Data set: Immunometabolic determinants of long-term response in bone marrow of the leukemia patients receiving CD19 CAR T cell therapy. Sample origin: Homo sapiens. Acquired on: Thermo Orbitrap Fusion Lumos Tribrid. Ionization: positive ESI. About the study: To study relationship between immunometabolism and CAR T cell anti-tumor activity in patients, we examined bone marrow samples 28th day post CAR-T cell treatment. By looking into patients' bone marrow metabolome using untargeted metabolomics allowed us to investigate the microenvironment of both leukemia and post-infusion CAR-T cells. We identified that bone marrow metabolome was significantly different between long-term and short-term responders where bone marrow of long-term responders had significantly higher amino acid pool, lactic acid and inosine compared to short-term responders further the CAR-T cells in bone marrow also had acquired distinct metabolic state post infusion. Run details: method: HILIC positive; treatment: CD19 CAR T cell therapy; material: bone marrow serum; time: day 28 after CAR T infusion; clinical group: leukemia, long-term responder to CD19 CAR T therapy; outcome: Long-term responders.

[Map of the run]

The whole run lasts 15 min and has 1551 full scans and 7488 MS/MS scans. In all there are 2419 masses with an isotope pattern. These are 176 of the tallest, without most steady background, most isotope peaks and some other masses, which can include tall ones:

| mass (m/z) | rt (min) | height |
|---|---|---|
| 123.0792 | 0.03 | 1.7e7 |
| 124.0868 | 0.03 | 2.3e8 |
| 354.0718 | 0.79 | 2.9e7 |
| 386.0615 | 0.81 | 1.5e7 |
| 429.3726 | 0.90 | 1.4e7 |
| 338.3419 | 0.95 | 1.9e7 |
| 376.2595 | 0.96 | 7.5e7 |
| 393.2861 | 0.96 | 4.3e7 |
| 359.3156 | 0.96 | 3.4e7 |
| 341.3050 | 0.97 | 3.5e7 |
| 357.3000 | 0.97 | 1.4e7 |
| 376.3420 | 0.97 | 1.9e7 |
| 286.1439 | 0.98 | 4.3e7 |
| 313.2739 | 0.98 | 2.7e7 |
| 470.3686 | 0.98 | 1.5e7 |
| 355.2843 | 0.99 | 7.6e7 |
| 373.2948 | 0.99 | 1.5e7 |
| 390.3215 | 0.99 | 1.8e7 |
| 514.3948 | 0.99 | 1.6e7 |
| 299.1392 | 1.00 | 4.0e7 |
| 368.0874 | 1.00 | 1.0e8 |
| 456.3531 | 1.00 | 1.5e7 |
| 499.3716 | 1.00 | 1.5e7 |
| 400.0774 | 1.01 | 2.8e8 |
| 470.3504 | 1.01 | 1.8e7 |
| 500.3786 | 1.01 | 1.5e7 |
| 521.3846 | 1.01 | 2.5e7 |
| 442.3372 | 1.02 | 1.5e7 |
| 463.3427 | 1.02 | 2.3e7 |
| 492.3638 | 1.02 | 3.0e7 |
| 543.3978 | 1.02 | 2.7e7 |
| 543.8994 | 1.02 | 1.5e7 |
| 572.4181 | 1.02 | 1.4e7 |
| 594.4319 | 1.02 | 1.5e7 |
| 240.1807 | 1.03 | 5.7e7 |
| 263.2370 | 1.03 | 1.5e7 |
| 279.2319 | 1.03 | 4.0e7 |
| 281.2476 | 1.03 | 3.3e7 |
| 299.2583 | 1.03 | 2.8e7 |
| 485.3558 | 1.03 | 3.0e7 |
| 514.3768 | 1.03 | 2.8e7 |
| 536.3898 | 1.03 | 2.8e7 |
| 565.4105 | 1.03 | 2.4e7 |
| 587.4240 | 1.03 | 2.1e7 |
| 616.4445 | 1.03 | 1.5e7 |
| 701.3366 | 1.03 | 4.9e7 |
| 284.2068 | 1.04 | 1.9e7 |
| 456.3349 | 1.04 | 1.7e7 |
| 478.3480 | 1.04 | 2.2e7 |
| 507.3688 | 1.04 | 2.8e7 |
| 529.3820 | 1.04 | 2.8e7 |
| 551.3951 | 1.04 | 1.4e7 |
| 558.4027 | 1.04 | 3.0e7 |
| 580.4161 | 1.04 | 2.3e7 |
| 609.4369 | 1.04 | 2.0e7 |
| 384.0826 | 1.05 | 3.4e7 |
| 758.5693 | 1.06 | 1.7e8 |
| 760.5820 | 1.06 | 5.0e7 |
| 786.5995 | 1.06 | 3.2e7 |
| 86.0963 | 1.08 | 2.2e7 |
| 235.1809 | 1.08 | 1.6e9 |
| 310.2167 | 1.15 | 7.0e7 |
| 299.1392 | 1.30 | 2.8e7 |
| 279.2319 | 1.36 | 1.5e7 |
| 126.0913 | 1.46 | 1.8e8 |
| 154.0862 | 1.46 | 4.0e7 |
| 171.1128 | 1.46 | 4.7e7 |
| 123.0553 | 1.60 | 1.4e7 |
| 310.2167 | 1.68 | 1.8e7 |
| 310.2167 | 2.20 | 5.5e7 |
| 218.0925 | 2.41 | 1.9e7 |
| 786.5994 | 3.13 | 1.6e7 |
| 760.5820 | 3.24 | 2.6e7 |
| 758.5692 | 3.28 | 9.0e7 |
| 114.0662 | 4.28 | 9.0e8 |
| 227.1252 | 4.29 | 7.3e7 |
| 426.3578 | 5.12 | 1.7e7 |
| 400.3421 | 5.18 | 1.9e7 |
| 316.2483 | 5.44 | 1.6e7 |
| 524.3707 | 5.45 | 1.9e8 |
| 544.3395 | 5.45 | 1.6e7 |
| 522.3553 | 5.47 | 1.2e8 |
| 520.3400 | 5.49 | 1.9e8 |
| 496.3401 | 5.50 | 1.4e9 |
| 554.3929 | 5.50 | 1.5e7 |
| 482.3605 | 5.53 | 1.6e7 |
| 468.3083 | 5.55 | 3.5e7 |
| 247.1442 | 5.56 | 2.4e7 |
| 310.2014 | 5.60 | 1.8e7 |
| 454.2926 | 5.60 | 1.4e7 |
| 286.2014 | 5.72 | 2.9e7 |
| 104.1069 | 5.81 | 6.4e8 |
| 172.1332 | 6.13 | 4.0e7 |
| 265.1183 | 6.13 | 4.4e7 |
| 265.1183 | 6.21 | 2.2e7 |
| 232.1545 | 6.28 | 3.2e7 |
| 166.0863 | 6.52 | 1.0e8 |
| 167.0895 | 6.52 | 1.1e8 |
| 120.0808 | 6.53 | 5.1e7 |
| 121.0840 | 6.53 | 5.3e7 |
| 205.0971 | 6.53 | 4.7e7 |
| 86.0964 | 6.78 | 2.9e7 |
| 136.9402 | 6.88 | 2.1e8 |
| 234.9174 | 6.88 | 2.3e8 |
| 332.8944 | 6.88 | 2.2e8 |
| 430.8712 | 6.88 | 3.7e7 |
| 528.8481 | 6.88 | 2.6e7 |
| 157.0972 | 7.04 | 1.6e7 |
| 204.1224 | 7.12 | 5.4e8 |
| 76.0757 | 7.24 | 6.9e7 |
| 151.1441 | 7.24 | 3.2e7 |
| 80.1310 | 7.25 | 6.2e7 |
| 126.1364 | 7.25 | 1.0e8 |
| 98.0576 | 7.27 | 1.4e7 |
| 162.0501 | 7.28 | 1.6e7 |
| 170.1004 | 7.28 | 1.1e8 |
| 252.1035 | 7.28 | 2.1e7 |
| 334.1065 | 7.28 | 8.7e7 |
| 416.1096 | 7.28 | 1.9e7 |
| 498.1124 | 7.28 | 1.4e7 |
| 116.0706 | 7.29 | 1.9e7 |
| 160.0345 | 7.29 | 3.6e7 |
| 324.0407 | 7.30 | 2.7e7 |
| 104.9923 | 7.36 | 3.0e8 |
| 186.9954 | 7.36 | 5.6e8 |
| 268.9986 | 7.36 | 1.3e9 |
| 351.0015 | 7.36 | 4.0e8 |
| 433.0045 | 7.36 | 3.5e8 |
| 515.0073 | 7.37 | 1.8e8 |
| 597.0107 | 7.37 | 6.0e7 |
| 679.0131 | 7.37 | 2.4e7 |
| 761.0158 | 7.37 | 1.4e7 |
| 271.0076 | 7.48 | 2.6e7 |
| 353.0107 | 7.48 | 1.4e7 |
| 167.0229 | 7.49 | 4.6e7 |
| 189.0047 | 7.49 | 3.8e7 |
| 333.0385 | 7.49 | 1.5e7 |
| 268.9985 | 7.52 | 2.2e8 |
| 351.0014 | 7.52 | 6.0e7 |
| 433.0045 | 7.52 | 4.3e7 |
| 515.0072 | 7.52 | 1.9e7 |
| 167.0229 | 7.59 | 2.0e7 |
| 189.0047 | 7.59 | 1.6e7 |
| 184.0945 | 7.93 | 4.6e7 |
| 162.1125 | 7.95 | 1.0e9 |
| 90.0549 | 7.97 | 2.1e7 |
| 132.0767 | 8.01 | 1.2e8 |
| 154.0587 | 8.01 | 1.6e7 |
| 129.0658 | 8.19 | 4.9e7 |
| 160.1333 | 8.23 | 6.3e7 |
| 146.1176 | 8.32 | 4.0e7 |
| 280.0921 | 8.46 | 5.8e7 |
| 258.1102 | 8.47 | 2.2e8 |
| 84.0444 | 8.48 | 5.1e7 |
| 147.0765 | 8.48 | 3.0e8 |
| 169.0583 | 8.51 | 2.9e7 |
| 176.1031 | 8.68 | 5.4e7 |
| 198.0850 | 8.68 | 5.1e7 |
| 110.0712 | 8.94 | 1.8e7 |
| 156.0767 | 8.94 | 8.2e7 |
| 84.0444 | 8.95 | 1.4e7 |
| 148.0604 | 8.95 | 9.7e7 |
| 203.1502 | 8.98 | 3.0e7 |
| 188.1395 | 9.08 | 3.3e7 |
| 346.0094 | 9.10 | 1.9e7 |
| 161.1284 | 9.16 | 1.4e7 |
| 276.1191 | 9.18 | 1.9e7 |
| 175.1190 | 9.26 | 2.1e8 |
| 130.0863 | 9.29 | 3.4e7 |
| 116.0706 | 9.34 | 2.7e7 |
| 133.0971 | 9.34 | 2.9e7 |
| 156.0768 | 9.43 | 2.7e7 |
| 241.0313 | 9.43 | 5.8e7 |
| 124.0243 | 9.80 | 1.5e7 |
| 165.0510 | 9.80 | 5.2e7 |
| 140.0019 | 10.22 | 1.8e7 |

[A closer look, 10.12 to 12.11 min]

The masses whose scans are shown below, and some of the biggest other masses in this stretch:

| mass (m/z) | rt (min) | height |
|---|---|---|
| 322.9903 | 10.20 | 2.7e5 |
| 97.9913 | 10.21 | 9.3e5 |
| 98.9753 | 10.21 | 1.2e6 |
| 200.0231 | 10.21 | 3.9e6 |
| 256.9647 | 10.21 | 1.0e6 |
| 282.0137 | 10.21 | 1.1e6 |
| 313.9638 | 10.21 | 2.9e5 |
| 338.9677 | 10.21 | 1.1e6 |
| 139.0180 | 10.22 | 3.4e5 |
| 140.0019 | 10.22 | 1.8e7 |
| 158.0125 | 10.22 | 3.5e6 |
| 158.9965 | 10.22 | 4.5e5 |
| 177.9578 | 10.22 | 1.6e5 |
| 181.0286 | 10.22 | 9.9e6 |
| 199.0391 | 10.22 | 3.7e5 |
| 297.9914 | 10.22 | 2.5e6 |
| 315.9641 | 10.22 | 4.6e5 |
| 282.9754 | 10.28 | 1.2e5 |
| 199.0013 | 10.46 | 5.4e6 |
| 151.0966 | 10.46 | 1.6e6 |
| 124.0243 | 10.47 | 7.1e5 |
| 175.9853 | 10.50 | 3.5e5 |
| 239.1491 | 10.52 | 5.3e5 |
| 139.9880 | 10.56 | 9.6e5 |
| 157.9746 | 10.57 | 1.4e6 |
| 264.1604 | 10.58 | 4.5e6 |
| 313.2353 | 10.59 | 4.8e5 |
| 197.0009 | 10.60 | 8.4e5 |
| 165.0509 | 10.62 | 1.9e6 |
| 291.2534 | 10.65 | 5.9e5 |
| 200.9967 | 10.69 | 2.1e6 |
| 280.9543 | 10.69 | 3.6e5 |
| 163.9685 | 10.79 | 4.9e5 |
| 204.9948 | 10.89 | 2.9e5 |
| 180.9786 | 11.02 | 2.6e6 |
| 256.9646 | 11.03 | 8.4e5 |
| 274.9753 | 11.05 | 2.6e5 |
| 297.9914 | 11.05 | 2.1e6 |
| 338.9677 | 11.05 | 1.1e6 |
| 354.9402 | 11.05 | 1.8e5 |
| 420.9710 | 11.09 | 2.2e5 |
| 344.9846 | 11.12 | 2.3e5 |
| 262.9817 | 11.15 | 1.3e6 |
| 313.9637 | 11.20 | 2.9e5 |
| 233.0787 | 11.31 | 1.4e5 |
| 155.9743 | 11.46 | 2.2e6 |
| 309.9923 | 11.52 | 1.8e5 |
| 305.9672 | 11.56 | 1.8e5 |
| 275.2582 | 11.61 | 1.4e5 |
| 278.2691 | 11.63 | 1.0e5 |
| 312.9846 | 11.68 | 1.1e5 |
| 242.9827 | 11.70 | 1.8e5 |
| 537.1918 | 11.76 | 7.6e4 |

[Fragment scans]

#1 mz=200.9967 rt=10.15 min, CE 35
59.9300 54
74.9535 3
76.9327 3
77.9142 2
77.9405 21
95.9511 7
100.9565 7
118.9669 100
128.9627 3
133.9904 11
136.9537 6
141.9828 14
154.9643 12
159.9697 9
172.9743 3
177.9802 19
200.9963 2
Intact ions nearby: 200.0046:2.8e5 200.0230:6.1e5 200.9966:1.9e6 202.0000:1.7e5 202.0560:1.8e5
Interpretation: Likely inorganic or metal-containing ion. Confidence 0.80.

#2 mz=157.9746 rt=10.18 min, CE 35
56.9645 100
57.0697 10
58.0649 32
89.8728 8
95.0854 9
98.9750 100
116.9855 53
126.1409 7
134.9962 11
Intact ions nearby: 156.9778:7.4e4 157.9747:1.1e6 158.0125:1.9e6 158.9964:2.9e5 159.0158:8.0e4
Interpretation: Likely inorganic or metal-containing ion. Confidence 0.80. The spectrum may be mixed.

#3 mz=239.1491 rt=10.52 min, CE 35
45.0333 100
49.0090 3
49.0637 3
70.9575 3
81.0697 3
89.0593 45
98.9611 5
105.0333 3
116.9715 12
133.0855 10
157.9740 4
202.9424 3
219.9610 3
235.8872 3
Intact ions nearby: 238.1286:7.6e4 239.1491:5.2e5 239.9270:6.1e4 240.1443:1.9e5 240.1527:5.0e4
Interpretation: Likely pentaethylene glycol, OCCOCCOCCOCCOCCO or a close isomer (C10H22O6, [M+H]+). Confidence 0.78.
Fragment ions:
- 45.0333 C2H5O+ loss of C8H18O5
- 89.0593 C4H9O2+ loss of C6H14O4
- 133.0855 C6H13O3+ loss of C4H10O3
Possible structures for C10H22O6 [M+H]+ (probability):
- pentaethylene glycol, OCCOCCOCCOCCOCCO 0.48
- not listed 0.52

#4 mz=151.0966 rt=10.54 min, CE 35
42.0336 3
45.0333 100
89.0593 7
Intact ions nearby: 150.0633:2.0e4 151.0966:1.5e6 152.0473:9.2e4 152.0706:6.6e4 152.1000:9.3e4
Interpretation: Likely Triethylene glycol, OCCOCCOCCO (C6H14O4, [M+H]+). Confidence 0.77.
Fragment ions:
- 45.0333 C2H5O+ loss of C4H10O3
- 89.0593 C4H9O2+ (*CCOCCO)
Possible structures for C6H14O4 [M+H]+ (probability):
- Triethylene glycol, OCCOCCOCCO 0.77
- not listed 0.23

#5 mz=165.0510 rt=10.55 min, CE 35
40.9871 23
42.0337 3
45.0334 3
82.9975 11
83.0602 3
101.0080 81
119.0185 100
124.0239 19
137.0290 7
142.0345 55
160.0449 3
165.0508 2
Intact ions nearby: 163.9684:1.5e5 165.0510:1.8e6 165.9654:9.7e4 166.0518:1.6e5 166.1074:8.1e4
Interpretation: Likely magnesium adduct ion: MgC6H9N2O2+. Confidence 0.65.

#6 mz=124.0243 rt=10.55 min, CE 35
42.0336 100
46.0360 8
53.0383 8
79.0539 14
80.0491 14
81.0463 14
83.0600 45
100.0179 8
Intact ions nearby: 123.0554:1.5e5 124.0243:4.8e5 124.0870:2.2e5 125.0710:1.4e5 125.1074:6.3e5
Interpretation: No confident match or formula.

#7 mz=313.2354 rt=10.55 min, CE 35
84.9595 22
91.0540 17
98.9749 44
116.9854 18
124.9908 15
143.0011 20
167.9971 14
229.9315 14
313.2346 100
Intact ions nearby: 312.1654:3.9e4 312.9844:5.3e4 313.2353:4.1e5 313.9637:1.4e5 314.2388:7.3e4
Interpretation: The ion is C16H34NaO4+. Another ion of the same compound would help confirm this. Much of the strong signal is not assigned to this ion.

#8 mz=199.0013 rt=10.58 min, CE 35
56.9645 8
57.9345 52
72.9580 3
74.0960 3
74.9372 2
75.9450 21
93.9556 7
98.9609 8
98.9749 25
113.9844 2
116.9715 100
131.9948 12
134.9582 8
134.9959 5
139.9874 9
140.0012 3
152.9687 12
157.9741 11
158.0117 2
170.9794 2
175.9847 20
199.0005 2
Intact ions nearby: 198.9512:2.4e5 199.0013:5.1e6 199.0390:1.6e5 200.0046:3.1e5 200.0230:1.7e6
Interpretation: Likely inorganic or metal-containing ion. Confidence 0.80.

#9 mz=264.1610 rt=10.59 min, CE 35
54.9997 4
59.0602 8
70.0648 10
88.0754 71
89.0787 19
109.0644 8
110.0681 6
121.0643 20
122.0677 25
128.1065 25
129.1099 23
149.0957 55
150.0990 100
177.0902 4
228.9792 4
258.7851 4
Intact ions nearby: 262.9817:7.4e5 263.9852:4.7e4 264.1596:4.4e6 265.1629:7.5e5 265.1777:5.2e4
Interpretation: Small ions: 128.1065 C7H14NO+, 109.0644 C7H9O+, 88.0754 C4H10NO+, 70.0648 C4H8N+, 59.0602 C2H7N2+.

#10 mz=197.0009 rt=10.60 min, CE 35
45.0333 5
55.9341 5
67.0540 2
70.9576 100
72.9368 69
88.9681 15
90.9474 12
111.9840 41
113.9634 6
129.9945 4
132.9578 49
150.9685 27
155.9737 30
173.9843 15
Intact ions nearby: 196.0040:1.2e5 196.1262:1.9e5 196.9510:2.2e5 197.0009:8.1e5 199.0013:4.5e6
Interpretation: Likely inorganic or metal-containing ion. Confidence 0.80.

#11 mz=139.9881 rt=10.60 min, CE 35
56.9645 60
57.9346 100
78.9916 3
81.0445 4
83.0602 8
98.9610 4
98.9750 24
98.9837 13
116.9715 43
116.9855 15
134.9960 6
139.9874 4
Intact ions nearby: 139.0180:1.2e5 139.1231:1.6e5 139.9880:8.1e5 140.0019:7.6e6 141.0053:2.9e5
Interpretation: Likely inorganic or metal-containing ion. Confidence 0.80. The spectrum may be mixed.

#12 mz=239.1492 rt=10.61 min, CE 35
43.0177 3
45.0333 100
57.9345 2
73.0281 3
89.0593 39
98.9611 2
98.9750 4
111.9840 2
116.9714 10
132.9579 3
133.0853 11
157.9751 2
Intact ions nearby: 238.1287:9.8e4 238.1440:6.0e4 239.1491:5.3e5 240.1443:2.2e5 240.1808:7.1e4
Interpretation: Likely pentaethylene glycol, OCCOCCOCCOCCOCCO or a close isomer (C10H22O6, [M+H]+). Confidence 0.79.
Fragment ions:
- 45.0333 C2H5O+ loss of C8H18O5
- 89.0593 C4H9O2+ loss of C6H14O4
- 133.0853 C6H13O3+ loss of C4H10O3
Possible structures for C10H22O6 [M+H]+ (probability):
- pentaethylene glycol, OCCOCCOCCOCCOCCO 0.48
- not listed 0.52

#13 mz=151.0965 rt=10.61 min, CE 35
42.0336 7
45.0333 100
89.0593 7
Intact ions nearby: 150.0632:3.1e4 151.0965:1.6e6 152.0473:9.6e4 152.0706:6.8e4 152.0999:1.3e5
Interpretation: Likely Triethylene glycol, OCCOCCOCCO (C6H14O4, [M+H]+). Confidence 0.77. Likely class: Organooxygen compounds.
Fragment ions:
- 45.0333 C2H5O+ loss of C4H10O3
- 89.0593 C4H9O2+ (*CCOCCO)
Possible structures for C6H14O4 [M+H]+ (probability):
- Triethylene glycol, OCCOCCOCCO 0.77
- not listed 0.23

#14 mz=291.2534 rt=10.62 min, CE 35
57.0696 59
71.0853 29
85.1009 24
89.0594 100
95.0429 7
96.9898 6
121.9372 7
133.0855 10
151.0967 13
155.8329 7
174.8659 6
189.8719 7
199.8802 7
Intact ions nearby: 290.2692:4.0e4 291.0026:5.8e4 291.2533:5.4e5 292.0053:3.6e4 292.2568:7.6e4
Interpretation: Likely 2-[2-(2-decoxyethoxy)ethoxy]ethanol, CCCCCCCCCCOCCOCCOCCO or a close isomer (C16H34O4, [M+H]+). Confidence 0.71. Likely class: Organooxygen compounds.
Fragment ions:
- 57.0696 C4H9+
- 71.0853 C5H11+
- 85.1009 C6H13+
- 151.0967 C6H15O4+ loss of C10H20

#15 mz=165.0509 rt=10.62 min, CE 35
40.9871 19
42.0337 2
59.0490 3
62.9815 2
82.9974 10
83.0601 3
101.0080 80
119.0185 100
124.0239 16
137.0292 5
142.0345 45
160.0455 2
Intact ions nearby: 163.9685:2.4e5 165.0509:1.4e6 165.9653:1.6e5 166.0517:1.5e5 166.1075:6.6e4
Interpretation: Likely magnesium adduct ion: MgC6H9N2O2+. Confidence 0.65.

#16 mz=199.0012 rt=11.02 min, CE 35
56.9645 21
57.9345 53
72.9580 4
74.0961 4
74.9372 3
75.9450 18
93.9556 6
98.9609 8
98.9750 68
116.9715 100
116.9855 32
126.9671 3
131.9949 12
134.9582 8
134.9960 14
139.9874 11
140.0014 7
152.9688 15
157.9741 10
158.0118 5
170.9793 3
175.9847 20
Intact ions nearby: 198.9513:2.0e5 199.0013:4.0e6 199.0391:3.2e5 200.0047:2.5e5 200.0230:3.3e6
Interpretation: Likely inorganic or metal-containing ion. Confidence 0.80.

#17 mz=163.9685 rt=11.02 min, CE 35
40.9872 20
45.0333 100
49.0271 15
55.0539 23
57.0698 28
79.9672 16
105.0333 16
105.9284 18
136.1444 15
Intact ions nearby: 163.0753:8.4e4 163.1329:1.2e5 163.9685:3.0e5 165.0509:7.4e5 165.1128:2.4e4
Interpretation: No annotation.

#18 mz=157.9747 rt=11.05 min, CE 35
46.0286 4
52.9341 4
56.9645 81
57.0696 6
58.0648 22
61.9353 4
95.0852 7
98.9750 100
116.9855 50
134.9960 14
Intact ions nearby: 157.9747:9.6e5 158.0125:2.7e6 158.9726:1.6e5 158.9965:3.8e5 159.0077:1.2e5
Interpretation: Likely inorganic or metal-containing ion. Confidence 0.80. The spectrum may be mixed.

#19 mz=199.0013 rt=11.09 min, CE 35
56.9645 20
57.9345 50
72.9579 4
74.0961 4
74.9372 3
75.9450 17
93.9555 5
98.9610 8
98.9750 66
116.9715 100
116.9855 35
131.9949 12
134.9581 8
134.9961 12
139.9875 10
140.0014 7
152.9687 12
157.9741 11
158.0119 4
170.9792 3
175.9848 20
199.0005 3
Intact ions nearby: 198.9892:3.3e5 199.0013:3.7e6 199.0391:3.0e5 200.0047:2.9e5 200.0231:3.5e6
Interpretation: Likely inorganic or metal-containing ion. Confidence 0.80.

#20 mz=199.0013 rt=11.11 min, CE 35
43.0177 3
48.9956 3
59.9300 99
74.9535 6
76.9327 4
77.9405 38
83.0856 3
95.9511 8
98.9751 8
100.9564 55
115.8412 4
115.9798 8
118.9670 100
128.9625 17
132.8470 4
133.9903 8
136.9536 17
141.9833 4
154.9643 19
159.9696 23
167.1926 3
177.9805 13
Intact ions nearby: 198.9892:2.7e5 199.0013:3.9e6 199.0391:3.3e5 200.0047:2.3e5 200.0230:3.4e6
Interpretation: Likely inorganic or metal-containing ion. Confidence 0.80.

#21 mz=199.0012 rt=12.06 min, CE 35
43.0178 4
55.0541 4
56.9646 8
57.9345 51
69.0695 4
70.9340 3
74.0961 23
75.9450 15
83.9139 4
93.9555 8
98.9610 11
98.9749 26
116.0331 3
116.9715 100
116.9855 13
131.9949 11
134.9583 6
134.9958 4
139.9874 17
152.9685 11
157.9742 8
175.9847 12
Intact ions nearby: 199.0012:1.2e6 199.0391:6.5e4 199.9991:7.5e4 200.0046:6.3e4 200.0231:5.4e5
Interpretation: Likely inorganic or metal-containing ion. Confidence 0.80.

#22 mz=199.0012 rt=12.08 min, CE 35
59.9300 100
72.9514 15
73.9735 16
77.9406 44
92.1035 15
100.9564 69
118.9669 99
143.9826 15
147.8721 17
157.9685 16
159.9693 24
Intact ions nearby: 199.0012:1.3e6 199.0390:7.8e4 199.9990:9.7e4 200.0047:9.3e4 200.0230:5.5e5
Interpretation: Likely inorganic or metal-containing ion. Confidence 0.80.

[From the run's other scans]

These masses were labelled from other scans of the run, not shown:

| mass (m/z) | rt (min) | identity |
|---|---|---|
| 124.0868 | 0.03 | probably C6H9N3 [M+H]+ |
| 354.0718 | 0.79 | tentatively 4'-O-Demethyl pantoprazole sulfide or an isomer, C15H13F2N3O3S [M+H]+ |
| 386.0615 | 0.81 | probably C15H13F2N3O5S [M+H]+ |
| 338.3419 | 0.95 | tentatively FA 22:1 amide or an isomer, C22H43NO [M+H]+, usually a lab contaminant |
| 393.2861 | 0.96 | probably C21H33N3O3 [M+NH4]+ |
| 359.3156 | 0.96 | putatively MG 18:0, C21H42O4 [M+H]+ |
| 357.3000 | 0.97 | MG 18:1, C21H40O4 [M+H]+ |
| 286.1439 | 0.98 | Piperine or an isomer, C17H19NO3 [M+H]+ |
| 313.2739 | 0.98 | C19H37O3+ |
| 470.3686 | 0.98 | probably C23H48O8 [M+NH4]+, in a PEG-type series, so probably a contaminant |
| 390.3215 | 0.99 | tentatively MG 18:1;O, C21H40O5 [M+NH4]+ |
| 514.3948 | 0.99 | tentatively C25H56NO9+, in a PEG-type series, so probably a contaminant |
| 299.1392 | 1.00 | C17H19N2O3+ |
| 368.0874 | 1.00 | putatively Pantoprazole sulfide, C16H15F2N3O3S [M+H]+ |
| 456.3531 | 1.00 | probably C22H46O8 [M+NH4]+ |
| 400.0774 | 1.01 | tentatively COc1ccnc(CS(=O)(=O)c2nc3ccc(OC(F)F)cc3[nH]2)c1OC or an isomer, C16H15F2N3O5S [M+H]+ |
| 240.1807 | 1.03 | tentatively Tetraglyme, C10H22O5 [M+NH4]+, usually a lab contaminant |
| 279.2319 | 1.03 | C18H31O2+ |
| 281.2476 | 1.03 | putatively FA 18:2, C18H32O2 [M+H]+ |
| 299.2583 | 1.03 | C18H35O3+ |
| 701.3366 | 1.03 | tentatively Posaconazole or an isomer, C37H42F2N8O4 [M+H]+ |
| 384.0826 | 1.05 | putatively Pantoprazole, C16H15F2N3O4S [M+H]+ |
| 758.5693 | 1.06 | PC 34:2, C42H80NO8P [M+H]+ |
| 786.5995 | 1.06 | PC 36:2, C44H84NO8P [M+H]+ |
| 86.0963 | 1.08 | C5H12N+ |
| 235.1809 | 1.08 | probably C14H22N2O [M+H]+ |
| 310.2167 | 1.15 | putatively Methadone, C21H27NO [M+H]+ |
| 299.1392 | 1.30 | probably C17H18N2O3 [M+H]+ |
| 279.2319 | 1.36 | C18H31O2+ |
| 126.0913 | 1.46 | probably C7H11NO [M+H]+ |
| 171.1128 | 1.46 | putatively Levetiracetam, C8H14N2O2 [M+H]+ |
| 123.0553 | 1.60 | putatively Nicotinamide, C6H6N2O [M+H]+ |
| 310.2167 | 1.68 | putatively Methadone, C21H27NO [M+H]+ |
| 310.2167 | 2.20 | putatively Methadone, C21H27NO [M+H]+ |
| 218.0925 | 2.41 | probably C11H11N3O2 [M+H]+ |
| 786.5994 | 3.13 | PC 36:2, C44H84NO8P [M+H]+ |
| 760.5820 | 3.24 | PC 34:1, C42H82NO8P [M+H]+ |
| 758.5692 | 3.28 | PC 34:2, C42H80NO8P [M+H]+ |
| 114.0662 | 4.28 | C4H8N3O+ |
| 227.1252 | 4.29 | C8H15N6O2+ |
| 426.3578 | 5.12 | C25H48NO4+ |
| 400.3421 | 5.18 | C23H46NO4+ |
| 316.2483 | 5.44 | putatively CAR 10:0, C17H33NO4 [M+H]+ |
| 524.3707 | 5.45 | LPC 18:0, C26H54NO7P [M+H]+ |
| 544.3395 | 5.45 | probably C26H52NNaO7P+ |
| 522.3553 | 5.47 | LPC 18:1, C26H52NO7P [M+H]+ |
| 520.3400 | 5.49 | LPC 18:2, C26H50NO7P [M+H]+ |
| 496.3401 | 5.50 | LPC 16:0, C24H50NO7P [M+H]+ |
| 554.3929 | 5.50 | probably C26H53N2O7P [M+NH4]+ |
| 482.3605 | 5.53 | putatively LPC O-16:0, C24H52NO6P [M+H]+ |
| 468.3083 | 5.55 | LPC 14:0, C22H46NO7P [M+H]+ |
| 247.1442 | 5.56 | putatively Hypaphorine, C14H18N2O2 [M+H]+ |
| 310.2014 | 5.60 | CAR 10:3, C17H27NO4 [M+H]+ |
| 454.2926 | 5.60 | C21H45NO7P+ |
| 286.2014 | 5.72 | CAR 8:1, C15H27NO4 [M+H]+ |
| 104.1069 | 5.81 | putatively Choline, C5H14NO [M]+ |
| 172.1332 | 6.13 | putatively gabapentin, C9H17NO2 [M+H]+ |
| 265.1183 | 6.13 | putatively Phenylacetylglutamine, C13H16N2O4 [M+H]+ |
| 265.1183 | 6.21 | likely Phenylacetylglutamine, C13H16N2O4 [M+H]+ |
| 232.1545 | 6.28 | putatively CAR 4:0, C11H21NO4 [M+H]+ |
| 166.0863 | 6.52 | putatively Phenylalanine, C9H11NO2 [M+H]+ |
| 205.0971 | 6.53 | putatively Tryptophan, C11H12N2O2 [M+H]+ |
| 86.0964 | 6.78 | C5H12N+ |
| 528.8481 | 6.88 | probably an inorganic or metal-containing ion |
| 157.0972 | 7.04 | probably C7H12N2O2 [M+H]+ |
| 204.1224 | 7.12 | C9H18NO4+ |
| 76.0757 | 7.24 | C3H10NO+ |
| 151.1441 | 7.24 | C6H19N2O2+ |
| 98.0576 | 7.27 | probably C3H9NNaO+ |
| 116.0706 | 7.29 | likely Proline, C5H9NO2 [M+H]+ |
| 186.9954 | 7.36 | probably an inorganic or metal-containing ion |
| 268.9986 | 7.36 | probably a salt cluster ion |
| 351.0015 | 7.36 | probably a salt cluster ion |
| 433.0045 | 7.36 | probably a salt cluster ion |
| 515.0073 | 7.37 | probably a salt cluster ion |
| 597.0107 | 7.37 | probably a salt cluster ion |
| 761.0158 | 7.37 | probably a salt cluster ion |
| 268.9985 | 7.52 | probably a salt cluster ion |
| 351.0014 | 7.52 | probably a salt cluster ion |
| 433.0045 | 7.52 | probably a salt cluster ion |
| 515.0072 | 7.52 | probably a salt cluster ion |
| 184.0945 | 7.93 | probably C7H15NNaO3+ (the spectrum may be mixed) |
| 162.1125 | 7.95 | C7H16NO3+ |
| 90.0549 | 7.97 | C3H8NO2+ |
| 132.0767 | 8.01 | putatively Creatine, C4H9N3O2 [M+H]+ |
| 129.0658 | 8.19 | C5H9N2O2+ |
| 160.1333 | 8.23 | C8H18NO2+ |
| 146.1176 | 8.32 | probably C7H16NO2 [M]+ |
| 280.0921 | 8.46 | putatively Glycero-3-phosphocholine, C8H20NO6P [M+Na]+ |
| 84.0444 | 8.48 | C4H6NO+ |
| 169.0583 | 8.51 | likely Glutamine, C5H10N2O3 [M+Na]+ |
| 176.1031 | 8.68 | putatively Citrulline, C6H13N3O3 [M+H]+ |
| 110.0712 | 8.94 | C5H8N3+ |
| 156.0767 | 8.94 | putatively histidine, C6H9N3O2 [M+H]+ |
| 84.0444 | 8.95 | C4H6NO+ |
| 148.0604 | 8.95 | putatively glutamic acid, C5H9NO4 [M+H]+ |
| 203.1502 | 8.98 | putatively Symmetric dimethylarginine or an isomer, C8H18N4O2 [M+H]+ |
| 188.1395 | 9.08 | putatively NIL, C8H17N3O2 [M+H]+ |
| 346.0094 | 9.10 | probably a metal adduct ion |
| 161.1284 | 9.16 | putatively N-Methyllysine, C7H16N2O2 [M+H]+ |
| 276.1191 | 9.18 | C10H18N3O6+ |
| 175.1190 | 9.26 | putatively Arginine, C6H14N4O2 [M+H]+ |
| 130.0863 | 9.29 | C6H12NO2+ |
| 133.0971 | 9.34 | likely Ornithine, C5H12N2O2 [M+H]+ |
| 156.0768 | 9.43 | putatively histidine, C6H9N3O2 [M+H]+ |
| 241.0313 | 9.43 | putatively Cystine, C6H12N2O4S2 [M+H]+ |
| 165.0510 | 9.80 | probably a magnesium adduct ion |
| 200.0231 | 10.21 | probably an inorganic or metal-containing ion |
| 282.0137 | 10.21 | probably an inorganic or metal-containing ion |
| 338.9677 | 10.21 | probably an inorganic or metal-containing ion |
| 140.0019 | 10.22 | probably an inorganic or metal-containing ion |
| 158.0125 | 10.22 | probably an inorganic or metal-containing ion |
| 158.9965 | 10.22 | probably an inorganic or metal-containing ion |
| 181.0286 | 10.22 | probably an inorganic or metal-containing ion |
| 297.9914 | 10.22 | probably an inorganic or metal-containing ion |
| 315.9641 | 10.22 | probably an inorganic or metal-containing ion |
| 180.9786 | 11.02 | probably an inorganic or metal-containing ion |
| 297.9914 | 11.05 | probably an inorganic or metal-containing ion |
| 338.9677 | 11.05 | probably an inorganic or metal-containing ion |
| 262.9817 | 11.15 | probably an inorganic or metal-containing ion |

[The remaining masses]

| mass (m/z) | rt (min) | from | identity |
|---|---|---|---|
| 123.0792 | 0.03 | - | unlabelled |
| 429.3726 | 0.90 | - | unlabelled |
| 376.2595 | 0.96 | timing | probably [M+H]+ of the molecule that gives 393.2861 (C21H33N3O3) |
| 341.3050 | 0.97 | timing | probably [M+H-H2O]+ of the molecule that gives 359.3156 (putatively MG 18:0) |
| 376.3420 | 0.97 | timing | probably [M+NH4]+ of the molecule that gives 359.3156 (putatively MG 18:0) |
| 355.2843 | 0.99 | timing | probably [M+H-H2O]+ of the molecule that gives 390.3215 (tentatively MG 18:1;O) |
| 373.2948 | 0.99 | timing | probably [M+H]+ of the molecule that gives 390.3215 (tentatively MG 18:1;O) |
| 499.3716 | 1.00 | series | likely a PEG-type polymer or detergent, one of a series 44.026 Da apart in neutral mass |
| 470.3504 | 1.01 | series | likely a PEG-type polymer or detergent, one of a series 44.026 Da apart in neutral mass |
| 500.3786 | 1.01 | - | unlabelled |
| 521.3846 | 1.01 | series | likely a PEG-type polymer or detergent, one of a series 44.026 Da apart in neutral mass |
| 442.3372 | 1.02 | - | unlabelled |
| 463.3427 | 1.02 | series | likely a PEG-type polymer or detergent, one of a series 44.026 Da apart in neutral mass |
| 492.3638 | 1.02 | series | likely a PEG-type polymer or detergent, one of a series 44.026 Da apart in neutral mass |
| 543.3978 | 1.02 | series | likely a PEG-type polymer or detergent, one of a series 44.026 Da apart in neutral mass |
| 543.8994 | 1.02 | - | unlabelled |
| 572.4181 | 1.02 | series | likely a PEG-type polymer or detergent, one of a series 44.026 Da apart in neutral mass |
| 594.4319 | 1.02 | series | likely a PEG-type polymer or detergent, one of a series 44.026 Da apart in neutral mass |
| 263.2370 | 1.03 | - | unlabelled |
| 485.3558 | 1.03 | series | likely a PEG-type polymer or detergent, one of a series 44.026 Da apart in neutral mass |
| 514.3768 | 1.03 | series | likely a PEG-type polymer or detergent, one of a series 44.026 Da apart in neutral mass |
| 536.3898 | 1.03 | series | likely a PEG-type polymer or detergent, one of a series 44.026 Da apart in neutral mass |
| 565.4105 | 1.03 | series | likely a PEG-type polymer or detergent, one of a series 44.026 Da apart in neutral mass |
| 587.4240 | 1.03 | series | likely a PEG-type polymer or detergent, one of a series 44.026 Da apart in neutral mass |
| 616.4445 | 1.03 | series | likely a PEG-type polymer or detergent, one of a series 44.026 Da apart in neutral mass |
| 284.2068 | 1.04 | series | likely a PEG-type polymer or detergent, one of a series 44.026 Da apart in neutral mass |
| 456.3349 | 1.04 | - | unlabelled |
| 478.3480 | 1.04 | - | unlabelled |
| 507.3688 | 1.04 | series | likely a PEG-type polymer or detergent, one of a series 44.026 Da apart in neutral mass |
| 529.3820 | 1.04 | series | likely a PEG-type polymer or detergent, one of a series 44.026 Da apart in neutral mass |
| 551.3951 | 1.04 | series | likely a PEG-type polymer or detergent, one of a series 44.026 Da apart in neutral mass |
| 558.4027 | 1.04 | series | likely a PEG-type polymer or detergent, one of a series 44.026 Da apart in neutral mass |
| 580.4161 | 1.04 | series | likely a PEG-type polymer or detergent, one of a series 44.026 Da apart in neutral mass |
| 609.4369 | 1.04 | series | likely a PEG-type polymer or detergent, one of a series 44.026 Da apart in neutral mass |
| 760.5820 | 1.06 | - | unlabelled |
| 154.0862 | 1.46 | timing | probably [M+H-NH3]+ of the molecule that gives 171.1128 (putatively Levetiracetam) |
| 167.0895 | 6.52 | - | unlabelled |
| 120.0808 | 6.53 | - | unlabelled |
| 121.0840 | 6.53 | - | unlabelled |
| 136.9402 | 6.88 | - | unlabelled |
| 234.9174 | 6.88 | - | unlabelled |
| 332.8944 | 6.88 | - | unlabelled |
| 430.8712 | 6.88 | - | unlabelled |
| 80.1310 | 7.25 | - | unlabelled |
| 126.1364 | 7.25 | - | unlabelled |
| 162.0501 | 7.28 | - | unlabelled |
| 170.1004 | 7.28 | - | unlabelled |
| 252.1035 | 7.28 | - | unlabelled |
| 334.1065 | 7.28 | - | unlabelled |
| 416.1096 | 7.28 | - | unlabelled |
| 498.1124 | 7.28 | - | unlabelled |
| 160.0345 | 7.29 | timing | probably [M+2Na-H]+ of the molecule that gives 116.0706 (likely Proline) |
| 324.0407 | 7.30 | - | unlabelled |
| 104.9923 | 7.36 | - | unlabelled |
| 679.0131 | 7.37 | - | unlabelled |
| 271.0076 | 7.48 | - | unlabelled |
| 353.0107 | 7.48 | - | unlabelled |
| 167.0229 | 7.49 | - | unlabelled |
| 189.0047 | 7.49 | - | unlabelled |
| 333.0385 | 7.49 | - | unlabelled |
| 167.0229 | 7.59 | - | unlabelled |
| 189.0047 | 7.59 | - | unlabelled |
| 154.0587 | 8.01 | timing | probably [M+Na]+ of the molecule that gives 132.0767 (putatively Creatine) |
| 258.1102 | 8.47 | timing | probably [M+H]+ of the molecule that gives 280.0921 (putatively Glycero-3-phosphocholine) |
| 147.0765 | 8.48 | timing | probably [M+H]+ of the molecule that gives 169.0583 (likely Glutamine) |
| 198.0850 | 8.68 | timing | probably [M+Na]+ of the molecule that gives 176.1031 (putatively Citrulline) |
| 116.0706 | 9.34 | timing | probably [M+H-NH3]+ of the molecule that gives 133.0971 (likely Ornithine) |
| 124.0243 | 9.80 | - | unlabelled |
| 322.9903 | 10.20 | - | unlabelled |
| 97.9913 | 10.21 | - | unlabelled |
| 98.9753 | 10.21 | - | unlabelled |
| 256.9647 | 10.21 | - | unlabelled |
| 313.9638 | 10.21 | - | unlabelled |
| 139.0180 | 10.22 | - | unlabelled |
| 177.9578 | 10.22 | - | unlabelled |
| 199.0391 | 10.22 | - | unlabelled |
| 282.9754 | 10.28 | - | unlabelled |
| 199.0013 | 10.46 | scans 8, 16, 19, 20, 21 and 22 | probably an inorganic or metal-containing ion |
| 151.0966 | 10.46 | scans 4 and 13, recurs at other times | likely Triethylene glycol, C6H14O4 [M+H]+, usually a lab contaminant (perhaps background, or a peak's tail) |
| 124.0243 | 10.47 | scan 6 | unlabelled |
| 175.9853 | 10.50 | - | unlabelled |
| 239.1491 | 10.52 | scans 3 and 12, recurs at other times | likely pentaethylene glycol or an isomer, C10H22O6 [M+H]+, usually a lab contaminant (perhaps background, or a peak's tail) |
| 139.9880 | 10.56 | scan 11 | probably an inorganic or metal-containing ion |
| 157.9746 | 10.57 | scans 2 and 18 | probably an inorganic or metal-containing ion |
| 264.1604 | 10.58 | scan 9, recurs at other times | unlabelled (perhaps background, or a peak's tail) |
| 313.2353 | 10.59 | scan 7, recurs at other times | probably C16H34NaO4+ (the spectrum may be mixed) (perhaps background, or a peak's tail) |
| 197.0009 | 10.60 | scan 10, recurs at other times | probably an inorganic or metal-containing ion (perhaps background, or a peak's tail) |
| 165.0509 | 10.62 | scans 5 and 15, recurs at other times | probably a magnesium adduct ion (perhaps background, or a peak's tail) |
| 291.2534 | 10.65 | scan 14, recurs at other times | likely 2-[2-(2-decoxyethoxy)ethoxy]ethanol or an isomer, C16H34O4 [M+H]+, usually a lab contaminant (perhaps background, or a peak's tail) |
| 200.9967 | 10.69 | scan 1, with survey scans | probably an isotope peak of 199.0013 |
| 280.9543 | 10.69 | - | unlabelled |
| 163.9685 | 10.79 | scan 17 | unlabelled |
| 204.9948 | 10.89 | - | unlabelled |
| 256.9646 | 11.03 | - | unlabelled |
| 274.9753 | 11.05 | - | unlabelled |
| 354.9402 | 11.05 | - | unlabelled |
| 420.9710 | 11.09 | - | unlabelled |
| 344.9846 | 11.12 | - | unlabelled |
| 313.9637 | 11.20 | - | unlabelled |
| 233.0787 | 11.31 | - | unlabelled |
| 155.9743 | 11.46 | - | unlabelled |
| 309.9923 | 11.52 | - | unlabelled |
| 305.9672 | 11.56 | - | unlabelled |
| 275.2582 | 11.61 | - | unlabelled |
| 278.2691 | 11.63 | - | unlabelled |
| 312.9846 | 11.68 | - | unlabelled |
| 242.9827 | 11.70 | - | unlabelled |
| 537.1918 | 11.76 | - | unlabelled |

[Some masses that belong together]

- At 0.96 min, 2 masses probably come from one molecule, C21H33N3O3: 393.2861 [M+NH4]+ and 376.2595 [M+H]+.
- At 0.96 min, 3 masses probably come from one molecule, putatively MG 18:0 (C21H42O4): 359.3156 [M+H]+, 376.3420 [M+NH4]+ and 341.3050 [M+H-H2O]+.
- At 0.99 min, 3 masses probably come from one molecule, tentatively MG 18:1;O (C21H40O5): 390.3215 [M+NH4]+, 373.2948 [M+H]+ and 355.2843 [M+H-H2O]+.
- At 1.46 min, 2 masses probably come from one molecule, putatively Levetiracetam (C8H14N2O2): 171.1128 [M+H]+ and 154.0862 [M+H-NH3]+.
- At 7.29 min, 2 masses probably come from one molecule, likely Proline (C5H9NO2): 116.0706 [M+H]+ and 160.0345 [M+2Na-H]+.
- At 8.01 min, 2 masses probably come from one molecule, putatively Creatine (C4H9N3O2): 132.0767 [M+H]+ and 154.0587 [M+Na]+.
- At 8.46 min, 2 masses probably come from one molecule, putatively Glycero-3-phosphocholine (C8H20NO6P): 280.0921 [M+Na]+ and 258.1102 [M+H]+.
- At 8.51 min, 2 masses probably come from one molecule, likely Glutamine (C5H10N2O3): 169.0583 [M+Na]+ and 147.0765 [M+H]+.
- At 8.68 min, 2 masses probably come from one molecule, putatively Citrulline (C6H13N3O3): 176.1031 [M+H]+ and 198.0850 [M+Na]+.
- At 9.34 min, 2 masses probably come from one molecule, likely Ornithine (C5H12N2O2): 133.0971 [M+H]+ and 116.0706 [M+H-NH3]+.